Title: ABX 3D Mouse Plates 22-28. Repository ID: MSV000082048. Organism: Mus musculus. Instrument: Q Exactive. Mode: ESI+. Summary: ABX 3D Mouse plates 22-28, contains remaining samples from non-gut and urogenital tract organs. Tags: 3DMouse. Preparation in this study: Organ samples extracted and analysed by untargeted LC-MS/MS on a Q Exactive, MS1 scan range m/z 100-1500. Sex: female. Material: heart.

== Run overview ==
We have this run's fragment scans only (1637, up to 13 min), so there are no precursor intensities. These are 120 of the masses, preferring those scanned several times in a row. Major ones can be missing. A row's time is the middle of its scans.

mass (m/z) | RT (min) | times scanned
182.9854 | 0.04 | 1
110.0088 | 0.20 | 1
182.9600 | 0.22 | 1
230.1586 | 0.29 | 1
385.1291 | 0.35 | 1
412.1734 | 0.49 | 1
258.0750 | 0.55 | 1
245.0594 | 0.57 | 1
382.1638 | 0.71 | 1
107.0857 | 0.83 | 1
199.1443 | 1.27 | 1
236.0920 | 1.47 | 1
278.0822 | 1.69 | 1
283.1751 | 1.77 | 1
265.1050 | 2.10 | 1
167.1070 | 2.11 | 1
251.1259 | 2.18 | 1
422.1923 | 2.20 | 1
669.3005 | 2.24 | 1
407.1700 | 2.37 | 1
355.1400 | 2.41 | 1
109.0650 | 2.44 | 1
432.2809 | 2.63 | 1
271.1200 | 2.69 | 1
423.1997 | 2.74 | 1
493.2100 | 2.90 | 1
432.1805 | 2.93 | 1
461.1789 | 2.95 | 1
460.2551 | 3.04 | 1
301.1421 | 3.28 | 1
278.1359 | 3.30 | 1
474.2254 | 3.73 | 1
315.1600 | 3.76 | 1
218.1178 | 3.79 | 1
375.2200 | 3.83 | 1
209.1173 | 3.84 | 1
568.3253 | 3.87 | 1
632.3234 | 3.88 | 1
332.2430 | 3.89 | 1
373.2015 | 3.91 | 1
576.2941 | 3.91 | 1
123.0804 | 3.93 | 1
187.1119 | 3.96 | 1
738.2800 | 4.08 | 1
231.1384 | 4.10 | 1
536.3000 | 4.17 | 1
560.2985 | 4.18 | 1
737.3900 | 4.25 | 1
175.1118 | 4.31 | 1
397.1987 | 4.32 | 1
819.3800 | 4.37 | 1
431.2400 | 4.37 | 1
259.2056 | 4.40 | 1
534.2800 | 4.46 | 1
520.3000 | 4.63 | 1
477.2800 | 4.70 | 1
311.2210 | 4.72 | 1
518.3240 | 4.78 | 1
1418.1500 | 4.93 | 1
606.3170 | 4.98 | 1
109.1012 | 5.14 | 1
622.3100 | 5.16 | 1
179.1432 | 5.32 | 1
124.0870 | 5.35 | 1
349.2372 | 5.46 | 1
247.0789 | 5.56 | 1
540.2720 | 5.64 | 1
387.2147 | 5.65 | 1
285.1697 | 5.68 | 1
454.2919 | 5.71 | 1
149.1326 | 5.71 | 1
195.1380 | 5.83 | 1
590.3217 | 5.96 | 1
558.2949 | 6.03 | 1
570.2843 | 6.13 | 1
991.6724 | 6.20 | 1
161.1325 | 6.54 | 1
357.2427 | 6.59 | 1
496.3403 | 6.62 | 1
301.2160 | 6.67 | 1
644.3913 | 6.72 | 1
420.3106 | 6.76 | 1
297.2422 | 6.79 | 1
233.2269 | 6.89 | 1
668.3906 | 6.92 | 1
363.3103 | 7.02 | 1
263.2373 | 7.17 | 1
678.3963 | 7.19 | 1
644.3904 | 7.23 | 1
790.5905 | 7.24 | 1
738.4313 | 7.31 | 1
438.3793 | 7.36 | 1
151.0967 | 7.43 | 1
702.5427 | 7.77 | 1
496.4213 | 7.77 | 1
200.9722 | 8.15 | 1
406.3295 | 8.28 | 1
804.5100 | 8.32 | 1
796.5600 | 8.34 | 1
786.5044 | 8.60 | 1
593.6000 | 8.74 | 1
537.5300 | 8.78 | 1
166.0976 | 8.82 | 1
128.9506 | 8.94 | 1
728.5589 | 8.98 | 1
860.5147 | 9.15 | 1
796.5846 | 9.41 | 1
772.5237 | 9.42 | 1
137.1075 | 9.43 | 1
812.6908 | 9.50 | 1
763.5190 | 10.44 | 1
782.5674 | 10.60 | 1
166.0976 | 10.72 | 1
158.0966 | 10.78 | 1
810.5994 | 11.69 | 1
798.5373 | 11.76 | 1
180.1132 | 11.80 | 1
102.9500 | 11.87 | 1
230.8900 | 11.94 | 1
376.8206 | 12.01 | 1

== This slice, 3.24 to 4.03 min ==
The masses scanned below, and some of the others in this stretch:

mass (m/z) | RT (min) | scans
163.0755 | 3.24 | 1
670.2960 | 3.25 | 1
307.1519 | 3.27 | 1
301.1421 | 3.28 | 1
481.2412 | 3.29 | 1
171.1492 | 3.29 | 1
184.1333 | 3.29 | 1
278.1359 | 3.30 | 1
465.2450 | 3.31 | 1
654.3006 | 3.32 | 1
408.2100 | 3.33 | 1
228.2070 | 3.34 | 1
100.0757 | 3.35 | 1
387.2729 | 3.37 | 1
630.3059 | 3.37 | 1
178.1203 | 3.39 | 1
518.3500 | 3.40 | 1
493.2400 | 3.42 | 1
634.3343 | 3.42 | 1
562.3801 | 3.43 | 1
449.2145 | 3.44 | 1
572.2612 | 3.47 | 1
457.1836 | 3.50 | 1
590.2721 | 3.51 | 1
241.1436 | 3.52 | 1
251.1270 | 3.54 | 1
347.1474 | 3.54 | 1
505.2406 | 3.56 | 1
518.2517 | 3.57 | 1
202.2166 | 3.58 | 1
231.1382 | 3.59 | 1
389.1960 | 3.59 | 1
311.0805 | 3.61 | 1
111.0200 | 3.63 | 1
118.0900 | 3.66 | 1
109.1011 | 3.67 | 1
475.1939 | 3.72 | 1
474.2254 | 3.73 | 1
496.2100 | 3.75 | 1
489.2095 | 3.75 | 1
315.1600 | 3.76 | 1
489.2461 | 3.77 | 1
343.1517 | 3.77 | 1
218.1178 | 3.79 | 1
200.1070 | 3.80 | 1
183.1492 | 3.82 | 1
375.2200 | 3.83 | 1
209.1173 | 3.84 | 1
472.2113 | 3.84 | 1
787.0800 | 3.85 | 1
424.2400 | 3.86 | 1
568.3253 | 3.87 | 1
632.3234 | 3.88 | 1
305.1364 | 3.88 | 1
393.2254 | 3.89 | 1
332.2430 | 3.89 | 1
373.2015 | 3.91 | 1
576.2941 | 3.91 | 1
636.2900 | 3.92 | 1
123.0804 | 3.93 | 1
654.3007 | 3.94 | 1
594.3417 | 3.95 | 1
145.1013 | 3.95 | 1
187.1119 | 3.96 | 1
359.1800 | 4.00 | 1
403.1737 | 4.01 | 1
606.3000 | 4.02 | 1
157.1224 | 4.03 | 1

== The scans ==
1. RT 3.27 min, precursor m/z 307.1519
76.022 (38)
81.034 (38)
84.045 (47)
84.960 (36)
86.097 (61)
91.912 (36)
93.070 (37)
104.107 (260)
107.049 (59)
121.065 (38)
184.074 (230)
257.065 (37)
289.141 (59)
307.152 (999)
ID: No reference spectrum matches. No formula scored well. Precursor loses H2O to 289.141. By mass alone: 121.065 C8H9O+, 104.107 C5H14NO+, 86.097 C5H12N+, 84.045 C4H6NO+, 81.034 C5H5O+. Commonly read as 104.107 (choline), 84.045 (glutamate or glutamine fragment), though other structures fit.

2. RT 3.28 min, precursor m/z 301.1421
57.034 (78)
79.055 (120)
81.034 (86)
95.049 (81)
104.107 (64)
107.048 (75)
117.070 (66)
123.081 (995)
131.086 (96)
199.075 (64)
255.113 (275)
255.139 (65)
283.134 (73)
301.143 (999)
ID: Ion formula probably C16H22NaO4+. This scan alone may not settle the call. Estimated probability 0.80.

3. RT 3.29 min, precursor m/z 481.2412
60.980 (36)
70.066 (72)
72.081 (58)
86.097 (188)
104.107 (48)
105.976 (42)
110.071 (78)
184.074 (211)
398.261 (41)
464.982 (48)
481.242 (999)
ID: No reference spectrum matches. No formula scored well. By mass alone: 110.071 C5H8N3+, 104.107 C5H14NO+, 86.097 C5H12N+, 72.081 C4H10N+, 70.066 C4H8N+. Commonly read as 110.071 (histidine immonium), 104.107 (choline), 70.066 (proline immonium), though other structures fit.

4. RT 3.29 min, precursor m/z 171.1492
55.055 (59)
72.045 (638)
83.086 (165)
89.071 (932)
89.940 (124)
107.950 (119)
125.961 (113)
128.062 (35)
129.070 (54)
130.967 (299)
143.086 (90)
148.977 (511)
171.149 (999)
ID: [M+H]+ of C9H18N2O; best candidate, uncertain: 3-Cyclohexyl-1,1-dimethylurea, CN(C)C(=O)NC1CCCCC1. Estimated probability 0.59.
Ranked candidates for C9H18N2O [M+H]+:
  3-Cyclohexyl-1,1-dimethylurea, CN(C)C(=O)NC1CCCCC1 0.59
  not listed 0.41

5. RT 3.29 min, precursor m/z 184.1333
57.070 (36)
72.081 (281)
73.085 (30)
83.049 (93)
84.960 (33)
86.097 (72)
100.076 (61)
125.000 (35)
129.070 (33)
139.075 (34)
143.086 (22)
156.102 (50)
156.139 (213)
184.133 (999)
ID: Composition C10H18NO2+; not identified further. This scan alone may not settle the call. Estimated probability 0.98.

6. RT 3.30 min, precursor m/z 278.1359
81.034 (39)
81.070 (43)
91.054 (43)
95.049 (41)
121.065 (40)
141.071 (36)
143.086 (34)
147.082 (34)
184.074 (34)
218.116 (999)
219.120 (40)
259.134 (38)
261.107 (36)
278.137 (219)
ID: Ion formula probably C13H21NNaO4+. This scan alone may not settle the call. Estimated probability 0.69.

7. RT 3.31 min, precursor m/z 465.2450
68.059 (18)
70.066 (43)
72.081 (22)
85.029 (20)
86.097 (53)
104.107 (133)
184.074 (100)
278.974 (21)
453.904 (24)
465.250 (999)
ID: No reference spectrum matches. No formula scored well. By mass alone: 104.107 C5H14NO+, 86.097 C5H12N+, 85.029 C4H5O2+, 72.081 C4H10N+, 70.066 C4H8N+. Commonly read as 104.107 (choline), 70.066 (proline immonium), though other structures fit.

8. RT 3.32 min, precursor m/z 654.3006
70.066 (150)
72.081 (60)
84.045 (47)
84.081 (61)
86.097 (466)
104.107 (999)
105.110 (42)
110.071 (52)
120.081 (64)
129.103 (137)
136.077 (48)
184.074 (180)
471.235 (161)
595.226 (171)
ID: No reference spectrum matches. No formula scored well. Precursor loses C3H9N to 595.226. By mass alone: 129.103 C6H13N2O+, 120.081 C8H10N+, 104.107 C5H14NO+, 86.097 C5H12N+, 70.066 C4H8N+. Commonly read as 104.107 (choline), 70.066 (proline immonium), though other structures fit.

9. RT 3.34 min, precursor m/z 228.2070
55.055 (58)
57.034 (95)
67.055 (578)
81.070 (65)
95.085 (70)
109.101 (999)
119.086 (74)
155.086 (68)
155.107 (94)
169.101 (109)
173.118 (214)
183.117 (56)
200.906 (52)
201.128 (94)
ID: Ion formula probably C12H26N3O+. This scan alone may not settle the call. Estimated probability 0.70.

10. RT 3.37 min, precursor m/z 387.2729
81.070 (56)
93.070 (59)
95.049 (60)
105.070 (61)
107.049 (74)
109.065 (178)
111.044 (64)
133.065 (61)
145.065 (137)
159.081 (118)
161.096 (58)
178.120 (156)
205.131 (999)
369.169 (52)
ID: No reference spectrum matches. No formula scored well. By mass alone: 109.065 C7H9O+, 107.049 C7H7O+, 105.070 C8H9+, 93.070 C7H9+, 81.070 C6H9+.

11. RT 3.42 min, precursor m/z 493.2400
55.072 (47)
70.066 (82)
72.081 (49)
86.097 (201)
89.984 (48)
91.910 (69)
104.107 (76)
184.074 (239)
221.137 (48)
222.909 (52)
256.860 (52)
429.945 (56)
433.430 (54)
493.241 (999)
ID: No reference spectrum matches. No formula scored well. By mass alone: 104.107 C5H14NO+, 86.097 C5H12N+, 72.081 C4H10N+, 70.066 C4H8N+. Commonly read as 104.107 (choline), 70.066 (proline immonium), though other structures fit.

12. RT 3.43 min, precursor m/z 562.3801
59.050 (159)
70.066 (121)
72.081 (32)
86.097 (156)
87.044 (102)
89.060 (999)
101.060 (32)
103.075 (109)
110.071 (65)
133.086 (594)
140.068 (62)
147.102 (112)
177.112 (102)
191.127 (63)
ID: Assigned product ions: 133.086 C6H13O3+, 89.060 C4H9O2+, 59.050 C3H7O+. Likely formula C25H52O12 ([M+NH4]+, ion C25H56NO12+). Estimated probability 0.96.
Ranked candidates for C25H52O12 [M+NH4]+:
  CC(C)OCCOCCOCCOCCOCCOCCOCCOCCOCCOCCOCCO 0.06
  CCOCCOCCOCCOCCOCCOCCOCCOCCOCCOCCOCCOC 0.05
  CC(COCCOCCOCCOCCOCCO)OCC(C)OCC(C)OCCOCCOCCO (in silico) 0.04
  not listed 0.85

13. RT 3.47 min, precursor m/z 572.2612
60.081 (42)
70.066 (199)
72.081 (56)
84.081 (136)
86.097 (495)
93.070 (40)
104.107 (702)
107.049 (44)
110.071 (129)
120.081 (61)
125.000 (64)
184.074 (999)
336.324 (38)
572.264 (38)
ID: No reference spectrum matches. Ranked ion formulas (unconfirmed): C29H38N3O9+ 0.10. By mass alone: 110.071 C5H8N3+, 104.107 C5H14NO+, 86.097 C5H12N+, 84.081 C5H10N+, 70.066 C4H8N+. Commonly read as 104.107 (choline), 70.066 (proline immonium), though other structures fit.

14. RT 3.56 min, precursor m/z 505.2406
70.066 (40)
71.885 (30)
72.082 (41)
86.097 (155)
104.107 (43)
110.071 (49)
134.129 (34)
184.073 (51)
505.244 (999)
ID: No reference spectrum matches. Ranked ion formulas (unconfirmed): C23H33N6O7+ 0.09. By mass alone: 110.071 C5H8N3+, 104.107 C5H14NO+, 86.097 C5H12N+, 72.082 C4H10N+, 70.066 C4H8N+. Commonly read as 110.071 (histidine immonium), 104.107 (choline), 70.066 (proline immonium), though other structures fit.

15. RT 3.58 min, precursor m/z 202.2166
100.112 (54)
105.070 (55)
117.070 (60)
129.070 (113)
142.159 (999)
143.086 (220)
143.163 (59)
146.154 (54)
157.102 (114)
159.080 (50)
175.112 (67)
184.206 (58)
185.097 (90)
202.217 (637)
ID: Likely formula C12H27NO ([M+H]+, ion C12H28NO+). Estimated probability 0.96. Class: Organonitrogen compounds.
Ranked candidates for C12H27NO [M+H]+:
  4-(dibutylamino)butan-2-ol, CCCCN(CCCC)CCC(C)O (in silico) 0.12
  not listed 0.88

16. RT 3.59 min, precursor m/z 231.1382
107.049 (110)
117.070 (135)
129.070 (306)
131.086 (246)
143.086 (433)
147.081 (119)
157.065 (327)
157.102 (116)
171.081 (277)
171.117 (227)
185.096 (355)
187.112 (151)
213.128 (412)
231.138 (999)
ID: Composition C15H19O2+; not identified further. Estimated probability 1.00.

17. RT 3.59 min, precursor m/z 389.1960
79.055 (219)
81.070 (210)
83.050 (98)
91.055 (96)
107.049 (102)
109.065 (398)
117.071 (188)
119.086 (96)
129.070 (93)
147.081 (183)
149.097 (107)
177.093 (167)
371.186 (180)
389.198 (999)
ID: Composition C22H29O6+; not identified further. Estimated probability 0.99.

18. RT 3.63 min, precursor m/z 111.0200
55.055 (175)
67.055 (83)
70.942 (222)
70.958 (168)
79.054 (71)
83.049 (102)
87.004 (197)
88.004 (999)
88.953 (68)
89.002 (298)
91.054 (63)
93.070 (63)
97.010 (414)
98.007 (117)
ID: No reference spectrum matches. No formula scored well.

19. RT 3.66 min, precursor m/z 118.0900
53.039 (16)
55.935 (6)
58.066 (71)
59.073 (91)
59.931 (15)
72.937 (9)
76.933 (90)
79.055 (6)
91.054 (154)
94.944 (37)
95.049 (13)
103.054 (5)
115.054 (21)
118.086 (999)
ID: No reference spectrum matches. No formula scored well.

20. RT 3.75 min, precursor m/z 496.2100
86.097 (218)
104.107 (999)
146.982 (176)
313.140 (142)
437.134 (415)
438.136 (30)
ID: Ion formula probably C22H36NNaO8P+. Estimated probability 0.56.
Ranked candidates:
  CCC=CC=CC(=O)OCC(COP(=O)(O)OCC[N+](C)(C)C)OC(=O)C=CC=CCC as [M+Na]+ 0.09
  CC(C)=CCc1cc(CCC(=O)OCC(O)COP(=O)([O-])OCC[N+](C)(C)C)ccc1O as [M+Na]+ (in silico) 0.03
  not listed 0.88

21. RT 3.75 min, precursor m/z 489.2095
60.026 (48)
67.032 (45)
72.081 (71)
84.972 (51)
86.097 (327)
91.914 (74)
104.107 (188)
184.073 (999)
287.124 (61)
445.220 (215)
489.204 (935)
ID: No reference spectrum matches. Ranked ion formulas (unconfirmed): C21H33N2O11+ 0.12. Precursor loses CO2 to 445.220. By mass alone: 104.107 C5H14NO+, 86.097 C5H12N+, 72.081 C4H10N+. Commonly read as 104.107 (choline), though other structures fit.

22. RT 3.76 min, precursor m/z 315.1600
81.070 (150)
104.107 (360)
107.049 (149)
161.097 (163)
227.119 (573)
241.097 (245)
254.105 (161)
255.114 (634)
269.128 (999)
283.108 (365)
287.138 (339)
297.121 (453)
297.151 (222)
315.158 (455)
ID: Ion formula probably C19H23O4+. Some main peaks are unassigned, so the spectrum may be mixed.

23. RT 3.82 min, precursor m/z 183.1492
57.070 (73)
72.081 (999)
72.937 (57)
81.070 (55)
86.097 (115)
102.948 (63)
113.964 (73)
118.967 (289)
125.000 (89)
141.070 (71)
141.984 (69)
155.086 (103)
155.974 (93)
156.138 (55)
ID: Peaks explained: 86.097 C5H12N+, 72.081 C4H10N+. Composition C10H19N2O+; not identified further. Estimated probability 1.00.

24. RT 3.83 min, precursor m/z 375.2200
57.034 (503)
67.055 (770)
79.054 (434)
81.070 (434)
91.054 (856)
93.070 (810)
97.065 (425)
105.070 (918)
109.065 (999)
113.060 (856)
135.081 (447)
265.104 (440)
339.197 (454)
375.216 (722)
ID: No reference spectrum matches. Ranked ion formulas (unconfirmed): C19H35O5S+ 0.46. By mass alone: 113.060 C6H9O2+, 109.065 C7H9O+, 105.070 C8H9+, 93.070 C7H9+, 91.054 C7H7+. Commonly read as 91.054 (benzyl or tropylium), though other structures fit.

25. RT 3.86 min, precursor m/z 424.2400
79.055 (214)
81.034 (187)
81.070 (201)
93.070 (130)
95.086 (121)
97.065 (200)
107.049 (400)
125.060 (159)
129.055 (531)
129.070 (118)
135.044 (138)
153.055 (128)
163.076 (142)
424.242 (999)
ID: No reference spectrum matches. No formula scored well. By mass alone: 107.049 C7H7O+, 97.065 C6H9O+, 81.070 C6H9+, 81.034 C5H5O+, 79.055 C6H7+.

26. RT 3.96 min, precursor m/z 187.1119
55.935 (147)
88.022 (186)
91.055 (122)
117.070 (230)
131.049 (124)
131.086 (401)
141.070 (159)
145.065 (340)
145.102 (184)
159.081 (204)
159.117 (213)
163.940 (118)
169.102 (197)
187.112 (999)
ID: Composition C13H15O+; not identified further. Estimated probability 0.99.

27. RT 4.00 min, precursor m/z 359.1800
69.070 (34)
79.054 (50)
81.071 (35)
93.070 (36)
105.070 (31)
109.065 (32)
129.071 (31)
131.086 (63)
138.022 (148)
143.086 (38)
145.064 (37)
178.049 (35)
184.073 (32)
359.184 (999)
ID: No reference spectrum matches. No formula scored well. By mass alone: 143.086 C11H11+, 131.086 C10H11+, 93.070 C7H9+, 81.071 C6H9+, 79.054 C6H7+.

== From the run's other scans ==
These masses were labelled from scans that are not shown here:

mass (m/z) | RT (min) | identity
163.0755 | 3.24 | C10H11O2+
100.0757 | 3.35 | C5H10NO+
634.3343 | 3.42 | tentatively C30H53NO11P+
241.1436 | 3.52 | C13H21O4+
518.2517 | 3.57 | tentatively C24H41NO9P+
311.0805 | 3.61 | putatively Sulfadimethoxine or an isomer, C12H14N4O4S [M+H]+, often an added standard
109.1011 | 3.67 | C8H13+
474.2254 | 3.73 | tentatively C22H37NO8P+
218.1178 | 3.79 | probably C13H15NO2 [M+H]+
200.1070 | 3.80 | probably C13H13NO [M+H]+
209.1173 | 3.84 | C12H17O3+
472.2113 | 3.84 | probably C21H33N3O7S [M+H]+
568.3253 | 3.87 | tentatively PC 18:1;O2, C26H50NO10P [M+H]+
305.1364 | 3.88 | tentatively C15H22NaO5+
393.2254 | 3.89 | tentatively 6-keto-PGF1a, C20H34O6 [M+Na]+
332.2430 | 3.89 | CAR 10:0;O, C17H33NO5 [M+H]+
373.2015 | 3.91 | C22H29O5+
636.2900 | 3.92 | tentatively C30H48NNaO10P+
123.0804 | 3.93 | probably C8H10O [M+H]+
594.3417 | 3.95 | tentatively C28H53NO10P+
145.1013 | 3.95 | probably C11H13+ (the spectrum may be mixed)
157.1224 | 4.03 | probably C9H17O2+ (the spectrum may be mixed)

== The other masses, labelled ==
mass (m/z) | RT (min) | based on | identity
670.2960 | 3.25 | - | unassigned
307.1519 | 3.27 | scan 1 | unassigned
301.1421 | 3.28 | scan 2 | tentatively C16H22NaO4+
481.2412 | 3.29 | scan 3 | unassigned
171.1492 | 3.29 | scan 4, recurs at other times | tentatively 3-Cyclohexyl-1,1-dimethylurea, C9H18N2O [M+H]+ (perhaps background, or a peak's tail)
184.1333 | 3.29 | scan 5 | probably C10H18NO2+
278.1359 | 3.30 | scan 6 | tentatively C13H21NNaO4+
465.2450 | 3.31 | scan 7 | unassigned
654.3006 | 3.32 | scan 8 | unassigned
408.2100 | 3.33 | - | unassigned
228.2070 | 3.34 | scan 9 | tentatively C12H26N3O+
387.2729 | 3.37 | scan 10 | unassigned
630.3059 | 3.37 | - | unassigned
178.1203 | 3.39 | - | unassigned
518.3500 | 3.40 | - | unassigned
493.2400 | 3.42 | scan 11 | unassigned
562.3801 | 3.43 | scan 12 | probably C25H52O12 [M+NH4]+
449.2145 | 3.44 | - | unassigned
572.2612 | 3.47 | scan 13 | unassigned
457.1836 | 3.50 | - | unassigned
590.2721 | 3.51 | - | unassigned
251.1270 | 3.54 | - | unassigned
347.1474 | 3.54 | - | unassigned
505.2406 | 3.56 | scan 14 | unassigned
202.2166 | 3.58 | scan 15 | probably C12H27NO [M+H]+
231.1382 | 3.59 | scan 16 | C15H19O2+
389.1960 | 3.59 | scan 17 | C22H29O6+
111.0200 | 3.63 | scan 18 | unassigned
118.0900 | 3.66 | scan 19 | unassigned
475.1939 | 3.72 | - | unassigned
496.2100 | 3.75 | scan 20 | tentatively C22H36NNaO8P+
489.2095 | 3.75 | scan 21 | unassigned
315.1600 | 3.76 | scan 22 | tentatively C19H23O4+ (the spectrum may be mixed)
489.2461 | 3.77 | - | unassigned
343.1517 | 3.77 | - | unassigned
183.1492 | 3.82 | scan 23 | C10H19N2O+
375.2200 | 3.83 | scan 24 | unassigned
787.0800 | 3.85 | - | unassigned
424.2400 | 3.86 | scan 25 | unassigned
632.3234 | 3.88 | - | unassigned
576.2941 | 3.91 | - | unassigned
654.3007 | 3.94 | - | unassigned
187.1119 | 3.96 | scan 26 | C13H15O+
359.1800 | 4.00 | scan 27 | unassigned
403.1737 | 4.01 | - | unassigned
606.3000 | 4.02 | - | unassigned